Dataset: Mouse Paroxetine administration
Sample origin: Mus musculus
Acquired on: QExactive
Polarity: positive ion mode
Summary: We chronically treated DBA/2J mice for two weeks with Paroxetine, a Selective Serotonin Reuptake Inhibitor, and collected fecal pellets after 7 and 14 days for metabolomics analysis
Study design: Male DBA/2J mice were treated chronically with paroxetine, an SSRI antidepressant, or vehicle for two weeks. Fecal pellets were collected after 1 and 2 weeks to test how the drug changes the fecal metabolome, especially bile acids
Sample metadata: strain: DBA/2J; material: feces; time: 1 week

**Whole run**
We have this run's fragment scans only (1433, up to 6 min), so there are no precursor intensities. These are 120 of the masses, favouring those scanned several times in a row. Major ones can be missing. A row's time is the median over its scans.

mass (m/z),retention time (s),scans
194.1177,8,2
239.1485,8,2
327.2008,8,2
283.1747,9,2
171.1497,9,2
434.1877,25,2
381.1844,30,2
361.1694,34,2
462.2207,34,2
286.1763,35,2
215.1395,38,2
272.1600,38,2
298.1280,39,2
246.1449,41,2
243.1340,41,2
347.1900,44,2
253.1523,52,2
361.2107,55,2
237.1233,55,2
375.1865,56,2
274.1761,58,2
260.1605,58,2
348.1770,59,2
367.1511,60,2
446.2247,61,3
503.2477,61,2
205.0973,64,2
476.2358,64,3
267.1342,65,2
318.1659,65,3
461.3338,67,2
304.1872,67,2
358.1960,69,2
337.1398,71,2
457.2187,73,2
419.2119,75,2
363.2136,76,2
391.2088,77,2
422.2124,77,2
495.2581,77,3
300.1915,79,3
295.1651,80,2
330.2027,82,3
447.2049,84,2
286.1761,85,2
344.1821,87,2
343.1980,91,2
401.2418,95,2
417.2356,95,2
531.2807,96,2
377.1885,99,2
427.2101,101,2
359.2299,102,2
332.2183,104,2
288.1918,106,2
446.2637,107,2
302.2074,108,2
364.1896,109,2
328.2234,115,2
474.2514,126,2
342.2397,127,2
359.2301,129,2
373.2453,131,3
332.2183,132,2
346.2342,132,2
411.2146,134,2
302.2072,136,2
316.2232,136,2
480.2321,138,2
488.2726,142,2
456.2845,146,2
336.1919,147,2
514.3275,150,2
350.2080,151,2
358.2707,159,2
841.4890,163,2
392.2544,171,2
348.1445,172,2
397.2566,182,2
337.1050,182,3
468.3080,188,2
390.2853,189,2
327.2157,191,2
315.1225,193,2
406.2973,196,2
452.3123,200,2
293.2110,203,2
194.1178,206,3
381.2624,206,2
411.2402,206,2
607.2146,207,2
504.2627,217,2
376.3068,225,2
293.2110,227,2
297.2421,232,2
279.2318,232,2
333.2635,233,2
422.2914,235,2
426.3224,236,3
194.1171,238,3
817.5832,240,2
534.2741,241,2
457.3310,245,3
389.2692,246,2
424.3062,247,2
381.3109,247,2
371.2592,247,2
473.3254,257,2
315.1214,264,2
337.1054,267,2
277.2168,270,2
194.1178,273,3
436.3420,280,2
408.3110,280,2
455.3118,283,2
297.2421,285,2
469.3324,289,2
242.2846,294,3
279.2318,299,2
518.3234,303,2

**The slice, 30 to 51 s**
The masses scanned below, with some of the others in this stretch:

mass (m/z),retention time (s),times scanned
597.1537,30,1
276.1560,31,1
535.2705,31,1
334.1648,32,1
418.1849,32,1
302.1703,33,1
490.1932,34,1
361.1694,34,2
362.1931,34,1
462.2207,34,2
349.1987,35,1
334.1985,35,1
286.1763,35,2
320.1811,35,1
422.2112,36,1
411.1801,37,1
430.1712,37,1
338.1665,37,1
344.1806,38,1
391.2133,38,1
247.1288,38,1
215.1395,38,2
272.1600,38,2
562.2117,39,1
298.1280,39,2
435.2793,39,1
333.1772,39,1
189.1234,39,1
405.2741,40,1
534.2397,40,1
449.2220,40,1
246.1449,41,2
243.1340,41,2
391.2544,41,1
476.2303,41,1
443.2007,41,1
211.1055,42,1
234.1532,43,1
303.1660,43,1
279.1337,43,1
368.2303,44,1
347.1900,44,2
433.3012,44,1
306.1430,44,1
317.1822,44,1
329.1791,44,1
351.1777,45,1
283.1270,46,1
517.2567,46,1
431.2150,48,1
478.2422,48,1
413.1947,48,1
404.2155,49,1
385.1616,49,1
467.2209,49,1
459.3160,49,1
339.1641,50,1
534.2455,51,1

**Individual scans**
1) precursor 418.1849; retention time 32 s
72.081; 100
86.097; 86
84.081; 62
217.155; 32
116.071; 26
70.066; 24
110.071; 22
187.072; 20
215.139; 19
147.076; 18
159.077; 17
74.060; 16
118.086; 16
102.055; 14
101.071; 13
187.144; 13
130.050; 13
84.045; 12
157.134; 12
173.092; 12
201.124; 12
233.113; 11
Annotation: By mass alone: 173.092 C7H13N2O3+, 159.077 C6H11N2O3+, 157.134 C8H17N2O+, 147.076 C5H11N2O3+, 130.050 C5H8NO3+, 118.086 C5H12NO2+, 116.071 C5H10NO2+, 110.071 C5H8N3+, 102.055 C4H8NO2+, 101.071 C4H9N2O+, 86.097 C5H12N+, 84.081 C5H10N+, 84.045 C4H6NO+, 74.060 C3H8NO+, 72.081 C4H10N+, 70.066 C4H8N+. Often a marker: 110.071 (histidine immonium), 86.097 (leucine or isoleucine immonium), 84.081 (lysine or pipecolate immonium); isomers are possible.

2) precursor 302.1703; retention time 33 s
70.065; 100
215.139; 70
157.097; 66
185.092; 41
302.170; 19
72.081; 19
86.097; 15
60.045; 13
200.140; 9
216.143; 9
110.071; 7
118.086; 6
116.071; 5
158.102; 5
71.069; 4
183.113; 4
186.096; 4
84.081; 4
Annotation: [M+H]+ of C13H23N3O5; probably Ser-Pro-Val, CC(C)C(NC(=O)C1CCCN1C(=O)C(N)CO)C(=O)O or a near isomer. (p = 0.71). Class: Carboxylic acids and derivatives.
Fragment ions: m/z 302.170 C13H24N3O5+ precursor | m/z 215.139 C10H19N2O3+ (C3H5NO2 lost) | m/z 200.140 C9H18N3O2+ | m/z 185.092 C8H13N2O3+ | m/z 183.113 C9H15N2O2+ | m/z 157.097 C7H13N2O2+ | m/z 118.086 C5H12NO2+ | m/z 116.071 C5H10NO2+ | m/z 110.071 C5H8N3+ | m/z 86.097 C5H12N+ | m/z 72.081 C4H10N+ | m/z 70.065 C4H8N+ | m/z 60.045 C2H6NO+

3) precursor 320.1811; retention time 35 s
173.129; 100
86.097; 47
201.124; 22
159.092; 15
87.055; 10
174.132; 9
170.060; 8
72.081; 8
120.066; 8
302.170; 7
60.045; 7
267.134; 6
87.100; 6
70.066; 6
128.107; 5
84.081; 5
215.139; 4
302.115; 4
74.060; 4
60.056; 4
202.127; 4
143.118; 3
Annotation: Likely formula C13H25N3O6 ([M+H]+, ion C13H26N3O6+). (p = 0.94). Class: Polypeptides.
Fragment ions: m/z 302.170 C13H24N3O5+ (H2O lost) | m/z 267.134 C13H19N2O4+ (2 H2O + NH3 lost) | m/z 215.139 C10H19N2O3+ | m/z 201.124 C9H17N2O3+ | m/z 173.129 C8H17N2O2+ | m/z 170.060 C11H8NO+ | m/z 159.092 C10H11N2+ | m/z 128.107 C7H14NO+ | m/z 87.055 C3H7N2O+ | m/z 86.097 C5H12N+ | m/z 84.081 C5H10N+ | m/z 74.060 C3H8NO+ | m/z 72.081 C4H10N+ | m/z 70.066 C4H8N+ | m/z 60.045 C2H6NO+

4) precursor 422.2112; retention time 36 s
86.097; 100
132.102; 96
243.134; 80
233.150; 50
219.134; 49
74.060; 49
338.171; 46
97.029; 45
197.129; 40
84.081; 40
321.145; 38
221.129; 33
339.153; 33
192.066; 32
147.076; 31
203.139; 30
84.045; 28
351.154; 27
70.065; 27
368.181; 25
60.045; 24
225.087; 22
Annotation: Precursor loses 3 H2O to 368.181. By mass alone: 147.076 C5H11N2O3+, 97.029 C5H5O2+, 86.097 C5H12N+, 84.081 C5H10N+, 84.045 C4H6NO+, 74.060 C3H8NO+, 70.065 C4H8N+, 60.045 C2H6NO+. Often a marker: 86.097 (leucine or isoleucine immonium), 84.081 (lysine or pipecolate immonium), 84.045 (glutamate or glutamine fragment); isomers are possible. Formula candidates: C21H32N3O4S+, score 0.50.

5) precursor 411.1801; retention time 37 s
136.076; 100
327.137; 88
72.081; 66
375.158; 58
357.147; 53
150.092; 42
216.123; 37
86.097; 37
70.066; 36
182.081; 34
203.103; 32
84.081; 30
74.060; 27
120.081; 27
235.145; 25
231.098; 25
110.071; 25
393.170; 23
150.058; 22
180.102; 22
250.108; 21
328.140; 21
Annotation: Precursor loses H2O to 393.170, 2 H2O to 375.158, 3 H2O to 357.147. By mass alone: 136.076 C8H10NO+, 110.071 C5H8N3+, 86.097 C5H12N+, 84.081 C5H10N+, 74.060 C3H8NO+, 72.081 C4H10N+, 70.066 C4H8N+. Often a marker: 136.076 (tyrosine immonium), 110.071 (histidine immonium), 86.097 (leucine or isoleucine immonium); isomers are possible. Formula candidates: C16H31N2O8S+, score 0.16.

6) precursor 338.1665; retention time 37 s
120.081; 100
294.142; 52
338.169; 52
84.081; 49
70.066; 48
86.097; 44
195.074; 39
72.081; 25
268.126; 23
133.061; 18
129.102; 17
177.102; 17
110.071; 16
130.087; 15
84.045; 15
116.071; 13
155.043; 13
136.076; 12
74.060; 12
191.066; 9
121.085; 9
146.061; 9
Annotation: By mass alone: 130.087 C6H12NO2+, 116.071 C5H10NO2+, 110.071 C5H8N3+, 86.097 C5H12N+, 84.081 C5H10N+, 84.045 C4H6NO+, 74.060 C3H8NO+, 72.081 C4H10N+, 70.066 C4H8N+. Often a marker: 110.071 (histidine immonium), 86.097 (leucine or isoleucine immonium), 84.081 (lysine or pipecolate immonium); isomers are possible.

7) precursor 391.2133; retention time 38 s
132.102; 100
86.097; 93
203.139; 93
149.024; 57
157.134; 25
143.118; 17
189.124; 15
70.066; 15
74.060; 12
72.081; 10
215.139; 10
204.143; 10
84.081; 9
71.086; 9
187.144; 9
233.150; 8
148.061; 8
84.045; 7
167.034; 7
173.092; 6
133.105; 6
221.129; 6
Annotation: By mass alone: 173.092 C7H13N2O3+, 157.134 C8H17N2O+, 86.097 C5H12N+, 84.081 C5H10N+, 84.045 C4H6NO+, 74.060 C3H8NO+, 72.081 C4H10N+, 71.086 C5H11+, 70.066 C4H8N+. Often a marker: 86.097 (leucine or isoleucine immonium); isomers are possible.

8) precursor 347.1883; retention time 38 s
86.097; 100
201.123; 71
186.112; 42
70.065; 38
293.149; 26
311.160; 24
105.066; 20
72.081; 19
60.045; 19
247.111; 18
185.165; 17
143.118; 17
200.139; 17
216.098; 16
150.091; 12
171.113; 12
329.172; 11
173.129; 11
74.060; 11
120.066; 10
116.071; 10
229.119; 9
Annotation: By mass alone: 116.071 C5H10NO2+, 105.066 C3H9N2O2+, 86.097 C5H12N+, 74.060 C3H8NO+, 72.081 C4H10N+, 70.065 C4H8N+, 60.045 C2H6NO+. Often a marker: 86.097 (leucine or isoleucine immonium), 70.065 (proline immonium); isomers are possible.

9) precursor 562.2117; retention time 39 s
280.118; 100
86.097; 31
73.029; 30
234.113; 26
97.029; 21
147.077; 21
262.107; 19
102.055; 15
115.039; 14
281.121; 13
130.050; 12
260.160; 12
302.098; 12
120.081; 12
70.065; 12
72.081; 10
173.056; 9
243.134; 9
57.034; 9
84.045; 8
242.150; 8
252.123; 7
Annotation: Best ion formula, uncertain: C24H36NO14+. This scan alone may not settle the call. (p = 0.69).
Fragment ions: m/z 302.098 C23H12N+ | m/z 280.118 C14H18NO5+ | m/z 262.107 C14H16NO4+ | m/z 252.123 C13H18NO4+ | m/z 234.113 C13H16NO3+ | m/z 130.050 C5H8NO3+ | m/z 115.039 C5H7O3+ | m/z 102.055 C4H8NO2+ | m/z 97.029 C5H5O2+ | m/z 86.097 C5H12N+ | m/z 84.045 C4H6NO+ | m/z 73.029 C3H5O2+ | m/z 72.081 C4H10N+ | m/z 70.065 C4H8N+ | m/z 57.034 C3H5O+

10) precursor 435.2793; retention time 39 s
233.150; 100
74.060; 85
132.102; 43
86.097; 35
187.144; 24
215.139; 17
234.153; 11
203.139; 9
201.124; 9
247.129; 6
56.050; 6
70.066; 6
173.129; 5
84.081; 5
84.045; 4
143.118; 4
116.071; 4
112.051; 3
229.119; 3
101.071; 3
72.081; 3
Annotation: By mass alone: 86.097 C5H12N+, 74.060 C3H8NO+, 70.066 C4H8N+, 56.050 C3H6N+. Often a marker: 86.097 (leucine or isoleucine immonium); isomers are possible.

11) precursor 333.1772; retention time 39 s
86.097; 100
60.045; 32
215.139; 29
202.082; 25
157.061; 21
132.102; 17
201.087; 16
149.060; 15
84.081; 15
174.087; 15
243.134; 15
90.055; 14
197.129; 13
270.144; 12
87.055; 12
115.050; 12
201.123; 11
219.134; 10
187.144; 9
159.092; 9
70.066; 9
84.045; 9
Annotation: [M+H]+ of C13H24N4O6; a weak lead is Leu-Asn-Ser, CC(C)CC(N)C(=O)NC(CC(N)=O)C(=O)NC(CO)C(=O)O or something close to it. (p = 0.51).
Fragment ions: m/z 270.144 C12H20N3O4+ (CH5NO2 lost) | m/z 243.134 C11H19N2O4+ (C2H6N2O2 lost) | m/z 219.134 C9H19N2O4+ | m/z 215.139 C10H19N2O3+ | m/z 202.082 C7H12N3O4+ | m/z 201.123 C9H17N2O3+ | m/z 201.087 C8H13N2O4+ | m/z 197.129 C10H17N2O2+ | m/z 187.144 C9H19N2O2+ | m/z 174.087 C6H12N3O3+ | m/z 159.092 C10H11N2+ | m/z 157.061 C6H9N2O3+ | m/z 149.060 C9H9O2+ | m/z 132.102 C6H14NO2+ | m/z 115.050 C4H7N2O2+ | m/z 90.055 C3H8NO2+ | m/z 87.055 C3H7N2O+ | m/z 86.097 C5H12N+ | m/z 84.081 C5H10N+ | m/z 84.045 C4H6NO+ | m/z 70.066 C4H8N+ | m/z 60.045 C2H6NO+

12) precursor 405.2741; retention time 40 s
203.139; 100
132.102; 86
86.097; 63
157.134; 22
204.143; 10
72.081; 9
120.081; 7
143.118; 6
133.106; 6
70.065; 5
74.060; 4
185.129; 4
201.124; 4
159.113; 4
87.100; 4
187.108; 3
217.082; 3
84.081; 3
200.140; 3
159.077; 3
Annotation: The ion at 203.139 would be the monomer if this is a proton-bound dimer. By mass alone: 157.134 C8H17N2O+, 86.097 C5H12N+, 72.081 C4H10N+. Often a marker: 86.097 (leucine or isoleucine immonium); isomers are possible. Formula candidates: C23H37N2O4+, score 0.34.

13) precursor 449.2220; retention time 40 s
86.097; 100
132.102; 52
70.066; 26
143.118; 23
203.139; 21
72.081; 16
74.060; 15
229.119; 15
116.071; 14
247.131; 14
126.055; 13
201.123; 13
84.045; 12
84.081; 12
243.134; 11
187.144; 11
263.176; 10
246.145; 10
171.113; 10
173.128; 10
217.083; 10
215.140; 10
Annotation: Likely formula C18H32N4O9 ([M+H]+, ion C18H33N4O9+). This scan alone may not settle the call. (p = 0.70).
Fragment ions: m/z 263.176 C15H23N2O2+ | m/z 246.145 C10H20N3O4+ | m/z 243.134 C11H19N2O4+ | m/z 229.119 C10H17N2O4+ | m/z 217.083 C8H13N2O5+ | m/z 215.140 C10H19N2O3+ | m/z 203.139 C9H19N2O3+ | m/z 201.123 C9H17N2O3+ | m/z 187.144 C9H19N2O2+ | m/z 173.128 C8H17N2O2+ | m/z 171.113 C8H15N2O2+ | m/z 143.118 C7H15N2O+ | m/z 132.102 C6H14NO2+ | m/z 126.055 C6H8NO2+ | m/z 116.071 C5H10NO2+ | m/z 86.097 C5H12N+ | m/z 84.081 C5H10N+ | m/z 84.045 C4H6NO+ | m/z 74.060 C3H8NO+ | m/z 72.081 C4H10N+ | m/z 70.066 C4H8N+

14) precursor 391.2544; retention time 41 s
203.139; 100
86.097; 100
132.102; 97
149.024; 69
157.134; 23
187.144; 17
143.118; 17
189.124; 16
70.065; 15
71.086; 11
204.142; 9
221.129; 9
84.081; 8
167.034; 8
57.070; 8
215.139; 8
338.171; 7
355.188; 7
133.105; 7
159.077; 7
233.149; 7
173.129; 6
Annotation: By mass alone: 159.077 C6H11N2O3+, 157.134 C8H17N2O+, 86.097 C5H12N+, 84.081 C5H10N+, 71.086 C5H11+, 70.065 C4H8N+, 57.070 C4H9+. Often a marker: 86.097 (leucine or isoleucine immonium), 70.065 (proline immonium); isomers are possible. Formula candidates: C17H35N4O6+, score 0.12.

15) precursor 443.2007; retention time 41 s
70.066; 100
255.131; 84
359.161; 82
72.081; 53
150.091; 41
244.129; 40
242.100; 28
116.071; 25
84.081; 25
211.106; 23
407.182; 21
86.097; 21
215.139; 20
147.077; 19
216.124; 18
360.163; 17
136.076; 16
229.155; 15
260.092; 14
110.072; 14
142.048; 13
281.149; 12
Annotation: Precursor loses C6H10O5 to 281.149. By mass alone: 147.077 C5H11N2O3+, 136.076 C8H10NO+, 116.071 C5H10NO2+, 86.097 C5H12N+, 84.081 C5H10N+, 72.081 C4H10N+, 70.066 C4H8N+. Often a marker: 136.076 (tyrosine immonium), 86.097 (leucine or isoleucine immonium), 84.081 (lysine or pipecolate immonium); isomers are possible. Formula candidates: C19H28N6NaO5+, score 0.38.

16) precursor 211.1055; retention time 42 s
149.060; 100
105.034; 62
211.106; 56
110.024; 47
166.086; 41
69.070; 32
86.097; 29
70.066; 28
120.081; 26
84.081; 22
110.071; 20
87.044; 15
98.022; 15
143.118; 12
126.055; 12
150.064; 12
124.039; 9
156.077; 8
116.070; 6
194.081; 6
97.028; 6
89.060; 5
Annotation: Likely formula C8H16N2O3 ([M+Na]+, ion C8H16N2NaO3+). This scan alone may not settle the call. (p = 0.72).
Fragment ions: m/z 211.106 C8H16N2NaO3+ precursor | m/z 143.118 C7H15N2O+ (CHNaO2 lost) | m/z 126.055 C6H8NO2+ | m/z 124.039 C6H6NO2+ | m/z 116.070 C5H10NO2+ (C3H6NNaO lost) | m/z 110.024 C5H4NO2+ | m/z 105.034 C7H5O+ | m/z 98.022 C2H5NNaO2+ | m/z 97.028 C5H5O2+ | m/z 89.060 C4H9O2+ | m/z 87.044 C4H7O2+ | m/z 86.097 C5H12N+ | m/z 84.081 C5H10N+ | m/z 70.066 C4H8N+ | m/z 69.070 C5H9+

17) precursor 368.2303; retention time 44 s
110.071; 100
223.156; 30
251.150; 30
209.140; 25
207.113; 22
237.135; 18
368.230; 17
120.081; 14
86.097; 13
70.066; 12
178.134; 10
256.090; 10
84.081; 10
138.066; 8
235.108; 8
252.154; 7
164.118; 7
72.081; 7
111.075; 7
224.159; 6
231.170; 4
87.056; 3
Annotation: [M+H]+ of C17H29N5O4; a weak lead is CC(C)CC(N)C(=O)NC(Cc1cnc[nH]1)C(=O)NC(C(=O)O)C(C)C or something close to it. (p = 0.51).
Fragment ions: m/z 368.230 C17H30N5O4+ precursor | m/z 251.150 C12H19N4O2+ | m/z 237.135 C11H17N4O2+ | m/z 235.108 C12H15N2O3+ | m/z 223.156 C11H19N4O+ | m/z 209.140 C10H17N4O+ | m/z 207.113 C11H15N2O2+ | m/z 178.134 C10H16N3+ | m/z 164.118 C9H14N3+ | m/z 138.066 C6H8N3O+ | m/z 110.071 C5H8N3+ | m/z 86.097 C5H12N+ | m/z 84.081 C5H10N+ | m/z 72.081 C4H10N+ | m/z 70.066 C4H8N+

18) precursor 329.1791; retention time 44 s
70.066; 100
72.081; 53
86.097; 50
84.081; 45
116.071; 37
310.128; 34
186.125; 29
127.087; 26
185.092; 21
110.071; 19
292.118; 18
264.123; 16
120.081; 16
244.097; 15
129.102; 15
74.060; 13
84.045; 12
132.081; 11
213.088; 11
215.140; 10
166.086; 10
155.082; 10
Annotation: By mass alone: 132.081 C9H10N+, 116.071 C5H10NO2+, 110.071 C5H8N3+, 86.097 C5H12N+, 84.081 C5H10N+, 84.045 C4H6NO+, 74.060 C3H8NO+, 72.081 C4H10N+, 70.066 C4H8N+. Often a marker: 110.071 (histidine immonium), 86.097 (leucine or isoleucine immonium), 84.081 (lysine or pipecolate immonium); isomers are possible.

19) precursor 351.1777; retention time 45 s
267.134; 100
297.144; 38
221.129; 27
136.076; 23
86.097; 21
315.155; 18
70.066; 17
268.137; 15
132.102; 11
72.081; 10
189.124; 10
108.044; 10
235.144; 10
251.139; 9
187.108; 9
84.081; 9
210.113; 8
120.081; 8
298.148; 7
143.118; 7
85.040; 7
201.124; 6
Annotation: Likely formula C14H26N2O8 ([M+H]+, ion C14H27N2O8+). (p = 0.88). Class: Carboxylic acids and derivatives.
Possible structures for C14H26N2O8 [M+H]+ (probability): CC(C)CC(NC(=O)CNCC(=O)C(O)C(O)C(O)CO)C(=O)O (in silico): 0.10 | CCC(C)C(NC(=O)CNCC(=O)C(O)C(O)C(O)CO)C(=O)O (in silico): 0.03 | something else: 0.87
Fragment ions: m/z 315.155 C14H23N2O6+ (2 H2O lost) | m/z 297.144 C14H21N2O5+ (3 H2O lost) | m/z 267.134 C13H19N2O4+ | m/z 251.139 C13H19N2O3+ | m/z 235.144 C13H19N2O2+ | m/z 221.129 C12H17N2O2+ | m/z 210.113 C11H16NO3+ | m/z 201.124 C9H17N2O3+ | m/z 189.124 C8H17N2O3+ | m/z 187.108 C8H15N2O3+ | m/z 143.118 C7H15N2O+ | m/z 136.076 C8H10NO+ | m/z 132.102 C6H14NO2+ | m/z 108.044 C6H6NO+ | m/z 86.097 C5H12N+ | m/z 85.040 C3H5N2O+ | m/z 84.081 C5H10N+ | m/z 72.081 C4H10N+ | m/z 70.066 C4H8N+

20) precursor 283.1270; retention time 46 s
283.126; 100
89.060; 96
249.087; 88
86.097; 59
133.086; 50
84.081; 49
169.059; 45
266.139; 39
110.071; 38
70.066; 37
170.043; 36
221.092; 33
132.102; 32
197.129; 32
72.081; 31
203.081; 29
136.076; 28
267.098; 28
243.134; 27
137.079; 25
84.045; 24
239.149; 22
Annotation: Likely formula C11H20N2O5 ([M+Na]+, ion C11H20N2NaO5+). (p = 0.89). Class: Carboxylic acids and derivatives.
Fragment ions: m/z 283.126 C11H20N2NaO5+ precursor | m/z 243.134 C11H19N2O4+ (HNaO lost) | m/z 197.129 C10H17N2O2+ (CH3NaO3 lost) | m/z 170.043 C5H9NNaO4+ | m/z 169.059 C5H10N2NaO3+ | m/z 136.076 C8H10NO+ | m/z 133.086 C6H13O3+ | m/z 132.102 C6H14NO2+ | m/z 89.060 C4H9O2+ | m/z 86.097 C5H12N+ | m/z 84.081 C5H10N+ | m/z 84.045 C4H6NO+ | m/z 72.081 C4H10N+ | m/z 70.066 C4H8N+

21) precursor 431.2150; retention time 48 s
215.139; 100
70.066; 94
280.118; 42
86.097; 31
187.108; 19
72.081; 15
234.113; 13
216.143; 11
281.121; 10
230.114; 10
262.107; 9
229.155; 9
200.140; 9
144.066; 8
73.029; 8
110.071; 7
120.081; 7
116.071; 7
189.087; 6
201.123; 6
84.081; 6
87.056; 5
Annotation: By mass alone: 144.066 C6H10NO3+, 116.071 C5H10NO2+, 110.071 C5H8N3+, 87.056 C3H7N2O+, 86.097 C5H12N+, 84.081 C5H10N+, 73.029 C3H5O2+, 72.081 C4H10N+, 70.066 C4H8N+. Often a marker: 86.097 (leucine or isoleucine immonium), 70.066 (proline immonium); isomers are possible.

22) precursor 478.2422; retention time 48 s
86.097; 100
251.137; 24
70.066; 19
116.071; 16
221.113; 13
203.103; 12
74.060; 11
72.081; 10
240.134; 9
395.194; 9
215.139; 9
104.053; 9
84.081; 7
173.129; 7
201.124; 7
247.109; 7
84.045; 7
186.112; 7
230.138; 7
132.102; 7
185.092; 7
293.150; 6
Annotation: By mass alone: 132.102 C6H14NO2+, 116.071 C5H10NO2+, 86.097 C5H12N+, 84.081 C5H10N+, 84.045 C4H6NO+, 74.060 C3H8NO+, 72.081 C4H10N+, 70.066 C4H8N+. Often a marker: 86.097 (leucine or isoleucine immonium), 70.066 (proline immonium); isomers are possible.

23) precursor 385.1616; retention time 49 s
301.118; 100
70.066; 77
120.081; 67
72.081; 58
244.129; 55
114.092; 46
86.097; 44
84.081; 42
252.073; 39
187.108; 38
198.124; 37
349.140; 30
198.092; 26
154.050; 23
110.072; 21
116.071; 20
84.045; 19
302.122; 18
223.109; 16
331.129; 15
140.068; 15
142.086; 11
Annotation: Best ion formula, uncertain: C17H25N2O8+. This scan alone may not settle the call. (p = 0.68).
Fragment ions: m/z 349.140 C17H21N2O6+ (2 H2O lost) | m/z 331.129 C17H19N2O5+ (3 H2O lost) | m/z 301.118 C16H17N2O4+ | m/z 252.073 C8H14NO8+ | m/z 223.109 C11H15N2O3+ | m/z 198.092 C13H12NO+ | m/z 187.108 C8H15N2O3+ | m/z 154.050 C7H8NO3+ | m/z 142.086 C7H12NO2+ | m/z 116.071 C5H10NO2+ | m/z 114.092 C6H12NO+ | m/z 86.097 C5H12N+ | m/z 84.081 C5H10N+ | m/z 84.045 C4H6NO+ | m/z 72.081 C4H10N+ | m/z 70.066 C4H8N+

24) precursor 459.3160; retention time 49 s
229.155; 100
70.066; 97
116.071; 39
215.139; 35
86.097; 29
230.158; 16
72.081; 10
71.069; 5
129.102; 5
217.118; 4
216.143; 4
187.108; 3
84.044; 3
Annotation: Best ion formula, uncertain: C22H43N4O6+. The call may need more than this one scan. (p = 0.57).
Fragment ions: m/z 229.155 C11H21N2O3+ | m/z 217.118 C9H17N2O4+ | m/z 215.139 C10H19N2O3+ | m/z 129.102 C6H13N2O+ | m/z 116.071 C5H10NO2+ | m/z 86.097 C5H12N+ | m/z 72.081 C4H10N+ | m/z 70.066 C4H8N+

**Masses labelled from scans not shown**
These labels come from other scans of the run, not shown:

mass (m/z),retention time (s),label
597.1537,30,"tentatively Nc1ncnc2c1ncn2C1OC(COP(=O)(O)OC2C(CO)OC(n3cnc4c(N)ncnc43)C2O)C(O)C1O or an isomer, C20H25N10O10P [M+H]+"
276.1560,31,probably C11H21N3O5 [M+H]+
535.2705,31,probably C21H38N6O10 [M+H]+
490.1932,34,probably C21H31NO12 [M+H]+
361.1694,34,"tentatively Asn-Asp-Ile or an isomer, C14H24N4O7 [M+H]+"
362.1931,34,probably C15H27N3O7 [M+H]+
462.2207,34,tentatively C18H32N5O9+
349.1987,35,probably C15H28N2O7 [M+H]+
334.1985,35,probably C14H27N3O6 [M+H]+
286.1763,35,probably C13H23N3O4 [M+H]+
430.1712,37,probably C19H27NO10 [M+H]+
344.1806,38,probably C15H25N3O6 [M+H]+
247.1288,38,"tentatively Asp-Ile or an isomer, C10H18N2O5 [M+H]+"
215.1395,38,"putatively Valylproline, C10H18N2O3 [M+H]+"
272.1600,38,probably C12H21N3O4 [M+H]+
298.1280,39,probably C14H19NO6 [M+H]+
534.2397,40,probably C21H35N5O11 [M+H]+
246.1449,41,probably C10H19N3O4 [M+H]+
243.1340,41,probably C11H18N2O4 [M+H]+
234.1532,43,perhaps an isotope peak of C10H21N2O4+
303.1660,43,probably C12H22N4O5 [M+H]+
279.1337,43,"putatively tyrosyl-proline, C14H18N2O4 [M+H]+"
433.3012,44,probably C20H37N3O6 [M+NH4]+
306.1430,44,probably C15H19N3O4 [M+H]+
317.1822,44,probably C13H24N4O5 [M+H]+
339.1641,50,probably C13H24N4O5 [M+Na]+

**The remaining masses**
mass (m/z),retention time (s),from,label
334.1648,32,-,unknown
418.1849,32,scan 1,unknown
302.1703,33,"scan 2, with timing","likely Ser-Pro-Val or an isomer, C13H23N3O5 [M+H]+, though it may just be [M+H-H2O]+ of the molecule that gives 320.1811 (C13H25N3O6)"
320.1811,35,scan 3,probably C13H25N3O6 [M+H]+
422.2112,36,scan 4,unknown
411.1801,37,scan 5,unknown
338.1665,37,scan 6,unknown
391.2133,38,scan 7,unknown
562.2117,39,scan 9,tentatively C24H36NO14+
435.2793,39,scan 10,unknown
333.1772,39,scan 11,"tentatively Leu-Asn-Ser or an isomer, C13H24N4O6 [M+H]+"
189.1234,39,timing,probably [M+H]+ of the molecule that gives 211.1055 (C8H16N2O3)
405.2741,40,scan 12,unknown
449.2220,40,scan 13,probably C18H32N4O9 [M+H]+
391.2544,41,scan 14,unknown
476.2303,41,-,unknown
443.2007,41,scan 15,unknown
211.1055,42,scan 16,probably C8H16N2O3 [M+Na]+
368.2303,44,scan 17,"tentatively CC(C)CC(N)C(=O)NC(Cc1cnc[nH]1)C(=O)NC(C(=O)O)C(C)C or an isomer, C17H29N5O4 [M+H]+"
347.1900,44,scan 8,unknown
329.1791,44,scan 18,unknown
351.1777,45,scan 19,probably C14H26N2O8 [M+H]+
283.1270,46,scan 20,probably C11H20N2O5 [M+Na]+
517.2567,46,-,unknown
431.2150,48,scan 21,unknown
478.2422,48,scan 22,unknown
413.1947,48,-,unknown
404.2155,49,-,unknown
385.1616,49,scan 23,tentatively C17H25N2O8+
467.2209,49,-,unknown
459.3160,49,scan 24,tentatively C22H43N4O6+
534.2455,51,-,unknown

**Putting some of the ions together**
- At 42 s, 2 masses probably come from one molecule, C8H16N2O3: 211.1055 [M+Na]+ and 189.1234 [M+H]+.